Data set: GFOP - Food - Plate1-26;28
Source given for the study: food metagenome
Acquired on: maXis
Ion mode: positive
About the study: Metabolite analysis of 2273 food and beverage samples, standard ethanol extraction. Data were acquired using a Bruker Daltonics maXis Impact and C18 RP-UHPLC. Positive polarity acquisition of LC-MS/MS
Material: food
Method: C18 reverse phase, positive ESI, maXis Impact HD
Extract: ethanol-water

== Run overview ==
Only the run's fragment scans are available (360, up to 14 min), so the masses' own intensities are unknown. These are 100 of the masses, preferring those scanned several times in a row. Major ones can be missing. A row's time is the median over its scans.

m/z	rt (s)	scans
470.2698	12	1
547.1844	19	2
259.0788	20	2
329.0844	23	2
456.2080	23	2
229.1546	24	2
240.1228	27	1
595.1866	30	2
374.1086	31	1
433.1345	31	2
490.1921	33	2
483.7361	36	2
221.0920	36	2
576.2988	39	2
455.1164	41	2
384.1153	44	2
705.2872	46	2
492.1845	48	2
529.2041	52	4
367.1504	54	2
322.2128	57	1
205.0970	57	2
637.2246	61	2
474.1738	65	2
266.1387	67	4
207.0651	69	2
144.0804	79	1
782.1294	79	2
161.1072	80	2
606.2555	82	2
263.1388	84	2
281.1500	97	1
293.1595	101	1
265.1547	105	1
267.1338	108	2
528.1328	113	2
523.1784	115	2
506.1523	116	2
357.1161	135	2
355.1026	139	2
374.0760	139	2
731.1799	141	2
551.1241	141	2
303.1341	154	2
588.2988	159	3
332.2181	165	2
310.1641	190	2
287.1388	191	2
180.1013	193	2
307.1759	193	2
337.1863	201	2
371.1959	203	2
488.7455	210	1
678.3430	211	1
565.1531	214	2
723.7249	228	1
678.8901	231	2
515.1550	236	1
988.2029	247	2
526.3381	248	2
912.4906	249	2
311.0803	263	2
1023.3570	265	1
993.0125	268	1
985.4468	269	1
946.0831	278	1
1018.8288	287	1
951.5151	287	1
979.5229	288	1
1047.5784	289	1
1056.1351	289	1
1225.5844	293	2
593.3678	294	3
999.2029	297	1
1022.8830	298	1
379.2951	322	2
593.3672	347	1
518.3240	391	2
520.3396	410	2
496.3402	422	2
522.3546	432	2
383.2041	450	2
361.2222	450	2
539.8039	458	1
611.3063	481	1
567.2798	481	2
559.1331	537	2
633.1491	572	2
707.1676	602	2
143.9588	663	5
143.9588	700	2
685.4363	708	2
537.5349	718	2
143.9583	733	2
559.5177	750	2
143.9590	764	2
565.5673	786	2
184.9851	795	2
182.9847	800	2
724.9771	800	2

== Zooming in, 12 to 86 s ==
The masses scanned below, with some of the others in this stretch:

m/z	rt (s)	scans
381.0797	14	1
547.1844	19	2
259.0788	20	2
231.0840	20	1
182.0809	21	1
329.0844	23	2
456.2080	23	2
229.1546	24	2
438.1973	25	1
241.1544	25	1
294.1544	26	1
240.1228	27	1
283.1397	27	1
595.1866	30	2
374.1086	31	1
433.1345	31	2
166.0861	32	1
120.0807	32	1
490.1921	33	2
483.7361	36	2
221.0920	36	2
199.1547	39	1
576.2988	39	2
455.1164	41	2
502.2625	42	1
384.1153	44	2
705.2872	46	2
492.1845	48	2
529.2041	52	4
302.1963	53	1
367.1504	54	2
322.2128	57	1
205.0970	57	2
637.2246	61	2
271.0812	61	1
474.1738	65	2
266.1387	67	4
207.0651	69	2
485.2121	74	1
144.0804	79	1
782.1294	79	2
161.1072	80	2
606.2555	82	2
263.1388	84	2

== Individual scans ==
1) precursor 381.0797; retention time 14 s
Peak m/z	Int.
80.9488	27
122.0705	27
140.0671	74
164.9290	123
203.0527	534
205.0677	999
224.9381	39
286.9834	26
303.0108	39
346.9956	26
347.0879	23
Ion formula probably C15H18NaO10+. This scan alone may not settle the call.

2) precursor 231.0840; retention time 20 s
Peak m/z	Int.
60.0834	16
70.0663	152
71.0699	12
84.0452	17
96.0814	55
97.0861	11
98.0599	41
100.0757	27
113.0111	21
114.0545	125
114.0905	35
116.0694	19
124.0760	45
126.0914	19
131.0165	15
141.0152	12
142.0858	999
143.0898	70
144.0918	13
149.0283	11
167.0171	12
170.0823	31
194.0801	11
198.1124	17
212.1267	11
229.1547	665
Low-mass fragments fit 114.0545 C5H8NO2+, 96.0814 C6H10N+.

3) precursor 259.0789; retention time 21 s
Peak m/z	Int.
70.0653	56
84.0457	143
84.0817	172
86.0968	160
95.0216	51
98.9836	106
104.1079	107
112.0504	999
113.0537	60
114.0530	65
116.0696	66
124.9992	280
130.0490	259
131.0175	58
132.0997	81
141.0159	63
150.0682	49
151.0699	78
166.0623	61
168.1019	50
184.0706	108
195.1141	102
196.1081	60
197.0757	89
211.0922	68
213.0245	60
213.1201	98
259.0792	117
Low-mass fragments fit 130.0490 C5H8NO3+, 116.0696 C5H10NO2+, 70.0653 C4H8N+.

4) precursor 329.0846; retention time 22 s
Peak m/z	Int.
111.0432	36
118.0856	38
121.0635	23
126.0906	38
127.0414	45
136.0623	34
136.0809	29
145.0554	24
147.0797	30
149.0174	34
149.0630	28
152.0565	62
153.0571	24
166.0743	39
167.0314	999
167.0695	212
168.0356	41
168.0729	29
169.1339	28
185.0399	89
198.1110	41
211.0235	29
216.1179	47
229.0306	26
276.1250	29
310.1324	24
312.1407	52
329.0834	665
Ion C12H18NaO9+, likely [M+Na]+ of C12H18O9; structure open. Confidence 0.77.
Structure candidates for C12H18O9 [M+Na]+, most likely first: CC1=C(OC2OC(CO)C(O)C(O)C2O)C(=O)C(O)CO1 (in silico) (0.04) | CC1OC(CO)=C(OC2OC(CO)C(O)C(O)C2O)C1=O (0.03) | Penicitriketo, CC(=O)C1(O)C=C(OC2OC(CO)C(O)C(O)C2O)CO1 (0.03) | something else (0.90)
Peak formulas, by exact mass: 329.0834: C12H18NaO9+ precursor | 167.0695: C9H11O3+ loss of C3H7NaO6 | 167.0314: C6H8NaO4+ loss of C6H10O5

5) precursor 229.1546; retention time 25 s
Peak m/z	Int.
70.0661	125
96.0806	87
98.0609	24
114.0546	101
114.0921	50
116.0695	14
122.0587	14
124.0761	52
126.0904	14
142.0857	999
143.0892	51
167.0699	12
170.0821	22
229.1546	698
Tentatively Tmap, CC(C(=O)N1CCCC1C(=O)[O-])[N+](C)(C)C (C11H21N2O3, [M]+). Confidence 0.69.
Structure candidates, most likely first: Tmap, CC(C(=O)N1CCCC1C(=O)[O-])[N+](C)(C)C as [M]+ (0.69) | C[N+](C)(C)CCC(=O)N1CCCC1C(=O)O as [M]+ (in silico) (0.03) | something else (0.28)
Peak formulas, by exact mass: 229.1546: C11H21N2O3+ precursor | 142.0857: C7H12NO2+ loss of C4H9NO | 124.0761: C7H10NO+ loss of C4H11NO2 | 114.0921: C6H12NO+ loss of C5H9NO2 | 114.0546: C5H8NO2+ loss of C6H13NO | 96.0806: C6H10N+ loss of C5H11NO3

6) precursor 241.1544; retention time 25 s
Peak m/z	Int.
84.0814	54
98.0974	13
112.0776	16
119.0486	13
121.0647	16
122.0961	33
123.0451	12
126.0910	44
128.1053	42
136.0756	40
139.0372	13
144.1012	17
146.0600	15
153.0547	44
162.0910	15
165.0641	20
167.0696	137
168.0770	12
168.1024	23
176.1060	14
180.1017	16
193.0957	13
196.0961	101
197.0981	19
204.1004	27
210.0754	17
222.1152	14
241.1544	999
Ion formula probably C12H21N2O3+. Confidence 0.71.
Peak formulas, by exact mass: 241.1544: C12H21N2O3+ precursor | 196.0961: C10H14NO3+ loss of C2H7N | 193.0957: C10H13N2O2+ | 180.1017: C10H14NO2+ loss of C2H7NO | 176.1060: C11H14NO+ | 168.1024: C9H14NO2+ loss of C3H7NO | 167.0696: C9H11O3+ loss of C3H10N2 | 162.0910: C10H12NO+ | 153.0547: C8H9O3+ loss of C4H12N2 | 146.0600: C9H8NO+ | 144.1012: C7H14NO2+ loss of C5H7NO | 136.0756: C8H10NO+ loss of C4H11NO2 | 126.0910: C7H12NO+ loss of C5H9NO2 | 122.0961: C8H12N+ loss of C4H9NO3 | 121.0647: C8H9O+ loss of C4H12N2O2 | 119.0486: C8H7O+ | 84.0814: C5H10N+ loss of C7H11NO3

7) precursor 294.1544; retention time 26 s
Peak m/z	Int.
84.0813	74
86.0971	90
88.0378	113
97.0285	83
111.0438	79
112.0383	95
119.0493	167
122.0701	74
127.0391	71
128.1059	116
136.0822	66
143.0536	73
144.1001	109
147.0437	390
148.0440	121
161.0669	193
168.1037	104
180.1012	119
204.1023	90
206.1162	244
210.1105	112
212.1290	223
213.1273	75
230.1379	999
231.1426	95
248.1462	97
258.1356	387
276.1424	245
Ion C12H24NO7+, likely [M+H]+ of C12H23NO7; structure open. Confidence 0.81.
Peak formulas, by exact mass: 276.1424: C12H22NO6+ loss of H2O | 230.1379: C11H20NO4+ loss of CH2O2 + H2O | 204.1023: C12H14NO2+ | 180.1012: C10H14NO2+ | 147.0437: C9H7O2+ | 128.1059: C7H14NO+ loss of C5H10O6 | 127.0391: C6H7O3+ | 119.0493: C8H7O+ | 112.0383: C5H6NO2+ | 111.0438: C6H7O2+ | 97.0285: C5H5O2+ | 86.0971: C5H12N+ | 84.0813: C5H10N+

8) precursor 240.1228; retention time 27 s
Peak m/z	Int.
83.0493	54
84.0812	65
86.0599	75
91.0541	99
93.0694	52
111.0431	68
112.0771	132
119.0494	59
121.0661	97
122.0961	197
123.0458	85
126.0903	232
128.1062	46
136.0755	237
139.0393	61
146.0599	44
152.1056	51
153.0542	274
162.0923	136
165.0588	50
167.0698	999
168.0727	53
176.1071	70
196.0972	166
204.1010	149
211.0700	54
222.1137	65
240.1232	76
Ion C12H18NO4+, likely [M+H]+ of C12H17NO4; structure open. Confidence 0.88.
Peak formulas, by exact mass: 240.1232: C12H18NO4+ precursor | 204.1010: C12H14NO2+ loss of 2 H2O | 196.0972: C10H14NO3+ loss of C2H4O | 176.1071: C11H14NO+ loss of CH2O2 + H2O | 167.0698: C9H11O3+ loss of C3H7NO | 153.0542: C8H9O3+ loss of C4H9NO | 146.0599: C9H8NO+ | 139.0393: C7H7O3+ loss of C5H11NO | 136.0755: C8H10NO+ loss of C4H8O3 | 128.1062: C7H14NO+ loss of C5H4O3 | 126.0903: C7H12NO+ loss of C5H6O3 | 122.0961: C8H12N+ loss of C4H6O4 | 119.0494: C8H7O+ loss of C4H11NO3 | 111.0431: C6H7O2+ loss of C6H11NO2 | 93.0694: C7H9+ loss of C5H9NO4 | 91.0541: C7H7+ loss of C5H11NO4 | 86.0599: C4H8NO+ loss of C8H10O3 | 84.0812: C5H10N+ loss of C7H8O4 | 83.0493: C5H7O+ loss of C7H11NO3

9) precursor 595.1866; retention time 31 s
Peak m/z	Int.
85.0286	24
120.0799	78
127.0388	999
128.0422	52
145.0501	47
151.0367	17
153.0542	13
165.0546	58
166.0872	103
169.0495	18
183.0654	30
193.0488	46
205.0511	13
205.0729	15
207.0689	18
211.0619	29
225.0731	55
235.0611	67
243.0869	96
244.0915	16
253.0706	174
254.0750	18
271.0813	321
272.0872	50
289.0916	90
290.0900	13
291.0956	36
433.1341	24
Losses from the precursor: C12H20O10 to 271.0813. Low-mass fragments fit 127.0388 C6H7O3+. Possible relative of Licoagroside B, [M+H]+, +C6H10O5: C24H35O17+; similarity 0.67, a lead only.

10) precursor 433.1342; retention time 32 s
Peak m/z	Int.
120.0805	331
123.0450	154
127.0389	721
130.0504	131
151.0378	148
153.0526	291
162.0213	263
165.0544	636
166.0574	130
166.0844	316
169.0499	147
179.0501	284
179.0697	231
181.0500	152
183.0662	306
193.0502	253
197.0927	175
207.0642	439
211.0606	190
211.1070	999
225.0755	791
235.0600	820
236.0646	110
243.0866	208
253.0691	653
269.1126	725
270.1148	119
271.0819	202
Losses from the precursor: C6H10O5 to 271.0819, C6H12O6 to 253.0691. Low-mass fragments fit 130.0504 C5H8NO3+, 127.0389 C6H7O3+.

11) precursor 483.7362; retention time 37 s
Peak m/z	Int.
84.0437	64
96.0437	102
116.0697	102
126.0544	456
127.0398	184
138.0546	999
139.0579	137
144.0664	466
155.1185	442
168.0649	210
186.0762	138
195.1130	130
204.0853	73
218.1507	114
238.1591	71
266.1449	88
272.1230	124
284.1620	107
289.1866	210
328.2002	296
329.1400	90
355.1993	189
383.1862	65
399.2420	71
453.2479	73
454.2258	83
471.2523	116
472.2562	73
Low-mass fragments fit 155.1185 C8H15N2O+, 116.0697 C5H10NO2+, 84.0437 C4H6NO+.

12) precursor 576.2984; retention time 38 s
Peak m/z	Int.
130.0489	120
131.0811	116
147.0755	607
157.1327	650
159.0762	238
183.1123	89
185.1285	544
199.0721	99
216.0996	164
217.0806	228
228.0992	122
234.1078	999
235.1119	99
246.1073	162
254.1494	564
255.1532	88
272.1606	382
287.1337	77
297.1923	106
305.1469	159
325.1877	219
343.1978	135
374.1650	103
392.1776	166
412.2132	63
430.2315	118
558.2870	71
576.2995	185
Low-mass fragments fit 159.0762 C6H11N2O3+, 147.0755 C5H11N2O3+, 131.0811 C5H11N2O2+, 130.0489 C5H8NO3+.

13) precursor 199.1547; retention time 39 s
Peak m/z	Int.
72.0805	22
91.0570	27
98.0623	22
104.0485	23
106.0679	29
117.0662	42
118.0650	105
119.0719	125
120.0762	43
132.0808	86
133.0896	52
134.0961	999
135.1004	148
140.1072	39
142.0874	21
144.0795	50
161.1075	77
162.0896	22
Not annotated.

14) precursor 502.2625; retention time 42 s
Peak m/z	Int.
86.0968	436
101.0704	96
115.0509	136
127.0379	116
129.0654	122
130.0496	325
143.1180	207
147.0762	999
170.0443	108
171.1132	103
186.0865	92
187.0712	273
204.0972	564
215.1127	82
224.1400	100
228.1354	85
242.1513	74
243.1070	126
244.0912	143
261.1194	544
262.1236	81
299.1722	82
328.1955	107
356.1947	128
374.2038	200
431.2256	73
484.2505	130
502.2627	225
Losses from the precursor: H2O to 484.2505. Low-mass fragments fit 147.0762 C5H11N2O3+, 143.1180 C7H15N2O+, 130.0496 C5H8NO3+, 129.0654 C5H9N2O2+, 101.0704 C4H9N2O+, 86.0968 C5H12N+. Often a marker: 86.0968 (leucine or isoleucine immonium); isomers are possible.

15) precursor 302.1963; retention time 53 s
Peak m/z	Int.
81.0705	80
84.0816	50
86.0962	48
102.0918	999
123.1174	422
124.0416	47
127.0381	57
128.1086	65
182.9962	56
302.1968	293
Tentatively CC1(C)CC(OC(=O)CCC(=O)O)CC(C)(C)N1CCO (C15H27NO5, [M+H]+). Confidence 0.64.
Structure candidates for C15H27NO5 [M+H]+, most likely first: CC1(C)CC(OC(=O)CCC(=O)O)CC(C)(C)N1CCO (0.64) | CC1(C)CC(O)CC(C)(C)N1CCOC(=O)CCC(=O)O (0.05) | CCON1C(C)(C)CC(OC(=O)CCC(=O)O)CC1(C)C (0.04) | CC(O)N1C(C)(C)CC(OC(=O)CCC(=O)O)CC1(C)C (0.03) | something else (0.24)
Peak formulas, by exact mass: 302.1968: C15H28NO5+ precursor | 127.0381: C6H7O3+ loss of C9H21NO2 | 123.1174: C9H15+ loss of C6H13NO5 | 102.0918: C5H12NO+ | 86.0962: C5H12N+ | 84.0816: C5H10N+ | 81.0705: C6H9+

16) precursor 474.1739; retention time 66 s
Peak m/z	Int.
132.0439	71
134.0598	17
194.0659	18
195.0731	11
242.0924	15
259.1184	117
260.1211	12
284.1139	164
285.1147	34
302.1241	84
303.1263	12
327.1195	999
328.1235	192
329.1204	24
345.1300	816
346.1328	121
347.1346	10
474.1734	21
[M+H]+ of C20H23N7O7, probably Folinic acid, Nc1nc(=O)c2c([nH]1)NCC(CNc1ccc(C(=O)NC(CCC(=O)O)C(=O)O)cc1)N2C=O. Confidence 0.75. Class: Carboxylic acids and derivatives.
Structure candidates for C20H23N7O7 [M+H]+, most likely first: Folinic acid, Nc1nc(=O)c2c([nH]1)NCC(CNc1ccc(C(=O)NC(CCC(=O)O)C(=O)O)cc1)N2C=O (0.75) | CN1C(=O)c2nc(N)nc(=O)n2CC1CNc1ccc(C(=O)NC(CCC(=O)O)C(=O)O)cc1 (0.05) | 10-Formyltetrahydrofolate, Nc1nc2c(c(=O)[nH]1)NC(CN(C=O)c1ccc(C(=O)NC(CCC(=O)O)C(=O)O)cc1)CN2 (0.03) | something else (0.17)
Peak formulas, by exact mass: 474.1734: C20H24N7O7+ precursor | 345.1300: C15H17N6O4+ loss of C5H7NO3 | 132.0439: C8H6NO+

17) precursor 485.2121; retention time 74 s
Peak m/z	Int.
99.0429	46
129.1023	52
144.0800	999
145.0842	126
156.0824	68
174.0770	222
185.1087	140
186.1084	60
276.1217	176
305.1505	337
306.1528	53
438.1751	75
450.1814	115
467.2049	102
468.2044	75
Low-mass fragments fit 144.0800 C10H10N+, 129.1023 C6H13N2O+.

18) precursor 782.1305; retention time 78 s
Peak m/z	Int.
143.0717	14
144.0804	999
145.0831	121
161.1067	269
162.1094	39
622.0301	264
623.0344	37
Low-mass fragments fit 161.1067 C10H13N2+, 144.0804 C10H10N+.

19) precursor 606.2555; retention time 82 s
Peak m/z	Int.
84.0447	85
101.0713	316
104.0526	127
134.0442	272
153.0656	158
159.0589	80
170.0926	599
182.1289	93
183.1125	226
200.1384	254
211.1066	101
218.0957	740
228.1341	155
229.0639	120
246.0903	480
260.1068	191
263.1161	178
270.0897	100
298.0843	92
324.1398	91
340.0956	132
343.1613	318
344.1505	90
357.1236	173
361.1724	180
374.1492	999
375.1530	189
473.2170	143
Low-mass fragments fit 101.0713 C4H9N2O+, 84.0447 C4H6NO+.

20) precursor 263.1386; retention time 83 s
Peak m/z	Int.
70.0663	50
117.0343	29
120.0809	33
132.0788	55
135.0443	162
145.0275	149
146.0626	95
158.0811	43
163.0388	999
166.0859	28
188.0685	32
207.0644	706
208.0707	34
Likely calcium adduct ion: CaC10H25NO4+. Confidence 0.52.

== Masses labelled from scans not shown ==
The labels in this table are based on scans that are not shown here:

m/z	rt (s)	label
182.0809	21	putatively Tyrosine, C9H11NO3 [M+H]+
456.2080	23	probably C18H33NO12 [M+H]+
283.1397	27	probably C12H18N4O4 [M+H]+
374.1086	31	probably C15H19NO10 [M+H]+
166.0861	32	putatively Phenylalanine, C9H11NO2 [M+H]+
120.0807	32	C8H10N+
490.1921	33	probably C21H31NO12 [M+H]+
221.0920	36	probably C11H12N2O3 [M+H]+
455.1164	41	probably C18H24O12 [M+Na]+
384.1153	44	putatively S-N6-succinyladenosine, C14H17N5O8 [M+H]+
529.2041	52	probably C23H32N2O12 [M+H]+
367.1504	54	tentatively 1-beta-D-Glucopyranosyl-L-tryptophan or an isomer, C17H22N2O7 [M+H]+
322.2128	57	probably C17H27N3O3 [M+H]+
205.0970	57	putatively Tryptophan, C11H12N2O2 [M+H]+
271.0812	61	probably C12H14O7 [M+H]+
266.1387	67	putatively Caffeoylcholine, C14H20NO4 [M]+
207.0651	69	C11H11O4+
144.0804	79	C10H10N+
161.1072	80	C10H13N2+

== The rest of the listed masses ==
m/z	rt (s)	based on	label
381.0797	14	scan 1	tentatively C15H18NaO10+
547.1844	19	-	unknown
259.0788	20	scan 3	unknown
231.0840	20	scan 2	unknown
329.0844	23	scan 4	probably C12H18O9 [M+Na]+
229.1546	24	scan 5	tentatively Tmap, C11H21N2O3 [M]+
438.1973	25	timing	probably [M+H-H2O]+ of the molecule that gives 456.2080 (C18H33NO12)
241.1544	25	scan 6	tentatively C12H21N2O3+
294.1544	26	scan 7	probably C12H23NO7 [M+H]+
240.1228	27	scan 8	probably C12H17NO4 [M+H]+
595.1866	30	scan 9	unknown
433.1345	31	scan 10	unknown
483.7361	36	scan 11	unknown
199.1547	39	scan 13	unknown
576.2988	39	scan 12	unknown
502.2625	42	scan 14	unknown
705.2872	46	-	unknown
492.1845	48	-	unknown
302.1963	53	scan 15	tentatively CC1(C)CC(OC(=O)CCC(=O)O)CC(C)(C)N1CCO, C15H27NO5 [M+H]+, usually a lab contaminant
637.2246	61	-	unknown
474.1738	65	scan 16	likely Folinic acid, C20H23N7O7 [M+H]+
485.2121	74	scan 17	unknown
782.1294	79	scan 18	unknown
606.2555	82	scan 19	unknown
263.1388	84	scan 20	probably a calcium adduct ion

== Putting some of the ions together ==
- At 23 s, 2 masses probably come from one molecule, C18H33NO12: 456.2080 [M+H]+ and 438.1973 [M+H-H2O]+.